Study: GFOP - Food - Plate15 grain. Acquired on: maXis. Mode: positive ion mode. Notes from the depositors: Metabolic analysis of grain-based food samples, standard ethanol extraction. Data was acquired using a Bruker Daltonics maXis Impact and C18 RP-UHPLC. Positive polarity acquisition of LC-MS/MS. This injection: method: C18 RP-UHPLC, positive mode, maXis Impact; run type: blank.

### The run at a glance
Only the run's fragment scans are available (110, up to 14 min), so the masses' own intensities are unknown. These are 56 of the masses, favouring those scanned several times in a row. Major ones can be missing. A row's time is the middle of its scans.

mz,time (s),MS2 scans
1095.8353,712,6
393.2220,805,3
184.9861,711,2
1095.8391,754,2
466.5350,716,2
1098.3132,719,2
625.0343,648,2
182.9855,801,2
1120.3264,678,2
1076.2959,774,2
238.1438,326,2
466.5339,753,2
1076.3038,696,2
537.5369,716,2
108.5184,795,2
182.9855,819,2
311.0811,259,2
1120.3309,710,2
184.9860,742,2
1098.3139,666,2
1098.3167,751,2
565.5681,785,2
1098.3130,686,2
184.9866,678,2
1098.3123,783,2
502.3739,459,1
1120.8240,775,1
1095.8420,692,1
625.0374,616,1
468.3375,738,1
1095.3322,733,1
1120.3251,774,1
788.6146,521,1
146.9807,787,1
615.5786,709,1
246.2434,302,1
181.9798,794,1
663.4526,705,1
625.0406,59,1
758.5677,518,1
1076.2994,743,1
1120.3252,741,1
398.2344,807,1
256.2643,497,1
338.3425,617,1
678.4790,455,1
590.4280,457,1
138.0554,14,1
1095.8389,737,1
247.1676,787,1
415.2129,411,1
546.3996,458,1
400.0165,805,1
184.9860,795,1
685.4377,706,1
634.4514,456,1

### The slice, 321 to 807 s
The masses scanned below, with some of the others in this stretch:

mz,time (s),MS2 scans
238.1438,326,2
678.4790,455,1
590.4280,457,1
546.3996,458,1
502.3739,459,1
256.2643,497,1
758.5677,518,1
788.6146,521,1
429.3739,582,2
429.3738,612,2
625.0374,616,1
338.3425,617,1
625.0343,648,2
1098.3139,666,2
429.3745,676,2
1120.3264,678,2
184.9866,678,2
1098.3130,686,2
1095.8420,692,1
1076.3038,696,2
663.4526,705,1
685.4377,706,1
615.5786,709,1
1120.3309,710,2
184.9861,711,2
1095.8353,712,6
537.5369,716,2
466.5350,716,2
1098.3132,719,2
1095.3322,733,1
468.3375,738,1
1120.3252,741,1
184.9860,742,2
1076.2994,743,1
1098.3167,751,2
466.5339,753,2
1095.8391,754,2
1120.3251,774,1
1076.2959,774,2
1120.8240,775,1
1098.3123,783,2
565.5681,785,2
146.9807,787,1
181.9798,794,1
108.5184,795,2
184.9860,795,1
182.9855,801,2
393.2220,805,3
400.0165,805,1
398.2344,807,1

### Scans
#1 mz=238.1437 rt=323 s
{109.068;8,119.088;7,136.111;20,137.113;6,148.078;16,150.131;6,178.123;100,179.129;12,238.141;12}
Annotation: C13H20NO3+; most likely C13H19NO3 as [M+H]+. No structure assigned. A better scan would help confirm this.
Peak assignments:
  238.141 C13H20NO3+ precursor
  178.123 C11H16NO+ (C2H4O2 lost)
  136.111 C9H14N+

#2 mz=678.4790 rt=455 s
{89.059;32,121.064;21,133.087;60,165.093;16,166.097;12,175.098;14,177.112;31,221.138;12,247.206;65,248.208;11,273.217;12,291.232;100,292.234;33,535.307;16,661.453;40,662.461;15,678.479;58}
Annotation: Tentatively CCCCCCCCCc1ccc(OCCOCCOCCOCCOCCOCCOCCOCCOCCOCCO)cc1 or a related isomer (C35H64O11, [M+NH4]+).
Peak assignments:
  678.479 C35H68NO11+ precursor
  661.453 C35H65O11+ (NH3 lost)
  291.232 C19H31O2+
  247.206 C17H27O+
  221.138 C10H21O5+
  177.112 C8H17O4+
  89.059 C4H9O2+
Structure candidates for C35H64O11 [M+NH4]+, most likely first:
  CCCCCCCCCc1ccc(OCCOCCOCCOCCOCCOCCOCCOCCOCCOCCO)cc1: 27%
  CCCCCCC(C)(C)c1ccc(OCCOCCOCCOCCOCCOCCOCCOCCOCCOCCO)cc1: 16%
  CC(C)CC(C)CC(C)c1ccc(OCCOCCOCCOCCOCCOCCOCCOCCOCCOCCO)cc1: 4%
  something else: 53%

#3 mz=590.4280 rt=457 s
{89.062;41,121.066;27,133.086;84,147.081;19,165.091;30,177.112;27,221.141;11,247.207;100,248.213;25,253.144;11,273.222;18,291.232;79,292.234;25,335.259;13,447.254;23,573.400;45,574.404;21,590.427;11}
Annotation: Tentatively CCCCCCCCCc1ccc(OCCOCCOCCOCCOCCOCCOCCOCCO)cc1 or a related isomer (C31H56O9, [M+NH4]+). Likely class: Benzene and substituted derivatives.
Peak assignments:
  590.427 C31H60NO9+ precursor
  573.400 C31H57O9+ (NH3 lost)
  291.232 C19H31O2+
  273.222 C19H29O+
  253.144 C14H21O4+
  247.207 C17H27O+
  165.091 C10H13O2+
  147.081 C10H11O+
Structure candidates for C31H56O9 [M+NH4]+, most likely first:
  CCCCCCC(C)(C)c1ccc(OCCOCCOCCOCCOCCOCCOCCOCCO)cc1: 19%
  CCCCCCCCCc1ccc(OCCOCCOCCOCCOCCOCCOCCOCCO)cc1: 19%
  something else: 62%

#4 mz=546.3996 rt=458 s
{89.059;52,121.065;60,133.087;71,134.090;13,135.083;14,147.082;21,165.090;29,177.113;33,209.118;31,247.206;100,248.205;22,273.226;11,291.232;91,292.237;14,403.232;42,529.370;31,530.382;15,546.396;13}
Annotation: Tentatively CCCCCCCCCc1ccc(OCCOCCOCCOCCOCCOCCOCCO)cc1 or a related isomer (C29H52O8, [M+NH4]+). Likely class: Benzene and substituted derivatives.
Peak assignments:
  546.396 C29H56NO8+ precursor
  529.370 C29H53O8+ (NH3 lost)
  403.232 C20H35O8+
  291.232 C19H31O2+
  247.206 C17H27O+
  165.090 C10H13O2+
  121.065 C8H9O+
Structure candidates for C29H52O8 [M+NH4]+, most likely first:
  CCCCCCCCCc1ccc(OCCOCCOCCOCCOCCOCCOCCO)cc1: 22%
  CCCCCCC(C)(C)c1ccc(OCCOCCOCCOCCOCCOCCOCCO)cc1: 18%
  something else: 60%

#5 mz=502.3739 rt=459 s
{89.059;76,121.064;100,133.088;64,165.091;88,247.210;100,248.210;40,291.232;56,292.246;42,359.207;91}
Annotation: Composition C27H52NO7+; not identified further. Likely class: Benzene and substituted derivatives. A better scan would help confirm this.
Peak assignments:
  359.207 C18H31O7+
  165.091 C10H13O2+
  121.064 C8H9O+

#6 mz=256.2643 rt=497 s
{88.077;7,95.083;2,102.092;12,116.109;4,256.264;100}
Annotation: Composition C16H34NO+; not identified further. A better scan would help confirm this.

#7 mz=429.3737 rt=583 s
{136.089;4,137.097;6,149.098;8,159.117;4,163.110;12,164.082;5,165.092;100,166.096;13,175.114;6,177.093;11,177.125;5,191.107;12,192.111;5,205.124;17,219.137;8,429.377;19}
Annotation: Composition C29H49O2+; not identified further. Likely class: Prenol lipids. A better scan would help confirm this.
Peak assignments:
  429.377 C29H49O2+ precursor
  219.137 C14H19O2+
  191.107 C12H15O2+
  165.092 C10H13O2+
  159.117 C12H15+

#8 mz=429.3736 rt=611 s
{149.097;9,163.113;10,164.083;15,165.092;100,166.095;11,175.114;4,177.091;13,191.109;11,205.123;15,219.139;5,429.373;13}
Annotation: C29H49O2+; most likely C29H48O2 as [M+H]+. No structure assigned. Likely class: Prenol lipids.
Peak assignments:
  429.373 C29H49O2+ precursor
  219.139 C14H19O2+
  205.123 C13H17O2+
  177.091 C11H13O2+
  165.092 C10H13O2+
  164.083 C10H12O2+•
  163.113 C11H15O+

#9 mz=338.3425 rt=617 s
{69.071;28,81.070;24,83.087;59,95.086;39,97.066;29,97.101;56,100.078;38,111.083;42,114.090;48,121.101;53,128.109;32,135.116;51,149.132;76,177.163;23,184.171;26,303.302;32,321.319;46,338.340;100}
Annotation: Composition C22H44NO+; not identified further. A better scan would help confirm this.

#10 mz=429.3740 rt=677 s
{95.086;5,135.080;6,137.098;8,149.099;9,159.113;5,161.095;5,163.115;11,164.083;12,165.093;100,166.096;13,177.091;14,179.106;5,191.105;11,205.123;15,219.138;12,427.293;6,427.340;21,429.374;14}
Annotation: Best ion formula, uncertain: C29H49O2+. Some main peaks are unassigned, so the spectrum may be mixed.

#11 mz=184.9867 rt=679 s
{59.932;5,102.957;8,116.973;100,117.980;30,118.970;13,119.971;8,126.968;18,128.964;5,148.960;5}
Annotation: Reads as inorganic or metal-containing ion.

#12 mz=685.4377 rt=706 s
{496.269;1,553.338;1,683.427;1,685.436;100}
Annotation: Best ion formula, uncertain: C42H63NaO4P+. This ion alone may not settle the call.

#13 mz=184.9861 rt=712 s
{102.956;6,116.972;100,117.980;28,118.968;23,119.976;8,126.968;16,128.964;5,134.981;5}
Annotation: Reads as inorganic or metal-containing ion.

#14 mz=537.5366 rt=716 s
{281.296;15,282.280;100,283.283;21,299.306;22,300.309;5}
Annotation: Tentatively N-[2-(hexadecanoylamino)ethyl]hexadecanamide, CCCCCCCCCCCCCCCC(=O)NCCNC(=O)CCCCCCCCCCCCCCC or a related isomer (C34H68N2O2, [M+H]+). Likely class: Fatty Acyls.
Peak assignments:
  299.306 C18H39N2O+
  282.280 C18H36NO+
  281.296 C18H37N2+

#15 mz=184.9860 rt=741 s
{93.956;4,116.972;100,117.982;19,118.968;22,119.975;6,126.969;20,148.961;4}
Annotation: Reads as inorganic or metal-containing ion.

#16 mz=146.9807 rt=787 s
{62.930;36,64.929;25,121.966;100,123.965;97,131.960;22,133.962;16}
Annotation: Reads as inorganic or metal-containing ion.

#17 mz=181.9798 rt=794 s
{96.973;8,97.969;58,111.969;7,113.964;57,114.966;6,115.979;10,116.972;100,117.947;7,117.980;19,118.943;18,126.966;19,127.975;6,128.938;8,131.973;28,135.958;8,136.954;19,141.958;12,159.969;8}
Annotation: Reads as inorganic or metal-containing ion.

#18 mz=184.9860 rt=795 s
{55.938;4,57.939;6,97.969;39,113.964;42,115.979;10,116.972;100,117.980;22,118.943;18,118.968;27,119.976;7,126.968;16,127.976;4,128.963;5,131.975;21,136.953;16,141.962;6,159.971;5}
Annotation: Reads as inorganic or metal-containing ion.

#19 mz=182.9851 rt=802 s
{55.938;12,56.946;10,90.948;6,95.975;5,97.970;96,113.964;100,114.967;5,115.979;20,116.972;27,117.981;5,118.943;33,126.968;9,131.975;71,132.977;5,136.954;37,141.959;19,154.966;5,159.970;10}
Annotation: Reads as inorganic or metal-containing ion.

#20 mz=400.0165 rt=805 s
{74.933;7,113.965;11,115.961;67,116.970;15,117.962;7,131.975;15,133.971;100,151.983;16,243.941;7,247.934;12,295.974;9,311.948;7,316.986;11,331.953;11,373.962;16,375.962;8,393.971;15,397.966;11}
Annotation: Reads as inorganic or metal-containing ion.

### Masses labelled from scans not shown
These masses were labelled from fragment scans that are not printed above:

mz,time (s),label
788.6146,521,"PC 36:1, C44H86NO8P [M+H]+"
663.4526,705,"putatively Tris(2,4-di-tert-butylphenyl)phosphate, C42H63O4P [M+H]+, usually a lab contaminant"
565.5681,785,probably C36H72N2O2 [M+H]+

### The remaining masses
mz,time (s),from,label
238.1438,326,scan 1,probably C13H19NO3 [M+H]+
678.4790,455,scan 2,"tentatively CCCCCCCCCc1ccc(OCCOCCOCCOCCOCCOCCOCCOCCOCCOCCO)cc1 or an isomer, C35H64O11 [M+NH4]+, usually a lab contaminant"
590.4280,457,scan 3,"tentatively CCCCCCCCCc1ccc(OCCOCCOCCOCCOCCOCCOCCOCCO)cc1 or an isomer, C31H56O9 [M+NH4]+, usually a lab contaminant"
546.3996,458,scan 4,"tentatively CCCCCCCCCc1ccc(OCCOCCOCCOCCOCCOCCOCCO)cc1 or an isomer, C29H52O8 [M+NH4]+, usually a lab contaminant"
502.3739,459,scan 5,probably C27H52NO7+
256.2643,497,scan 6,probably C16H34NO+
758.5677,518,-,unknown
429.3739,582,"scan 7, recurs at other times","probably C29H49O2+ (perhaps background, or a peak's tail)"
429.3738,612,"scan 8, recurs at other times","probably C29H48O2 [M+H]+ (perhaps background, or a peak's tail)"
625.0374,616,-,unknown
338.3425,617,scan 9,probably C22H44NO+
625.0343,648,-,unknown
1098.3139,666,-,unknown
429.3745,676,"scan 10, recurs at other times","tentatively C29H49O2+ (the spectrum may be mixed) (perhaps background, or a peak's tail)"
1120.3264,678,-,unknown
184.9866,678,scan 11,probably an inorganic or metal-containing ion
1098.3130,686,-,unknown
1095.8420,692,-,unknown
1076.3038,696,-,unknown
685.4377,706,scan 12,tentatively C42H63NaO4P+
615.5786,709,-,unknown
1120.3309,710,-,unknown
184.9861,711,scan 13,probably an inorganic or metal-containing ion
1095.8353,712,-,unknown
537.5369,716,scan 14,"tentatively N-[2-(hexadecanoylamino)ethyl]hexadecanamide or an isomer, C34H68N2O2 [M+H]+, usually a lab contaminant"
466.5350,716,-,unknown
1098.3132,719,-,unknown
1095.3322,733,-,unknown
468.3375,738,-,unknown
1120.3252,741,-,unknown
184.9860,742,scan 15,probably an inorganic or metal-containing ion
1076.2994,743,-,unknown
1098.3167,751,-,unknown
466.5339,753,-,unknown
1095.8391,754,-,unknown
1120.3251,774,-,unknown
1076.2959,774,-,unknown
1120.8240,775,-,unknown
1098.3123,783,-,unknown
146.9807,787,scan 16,probably an inorganic or metal-containing ion
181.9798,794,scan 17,probably an inorganic or metal-containing ion
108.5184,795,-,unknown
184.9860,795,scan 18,probably an inorganic or metal-containing ion
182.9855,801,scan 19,probably an inorganic or metal-containing ion
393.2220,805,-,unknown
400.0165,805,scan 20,probably an inorganic or metal-containing ion
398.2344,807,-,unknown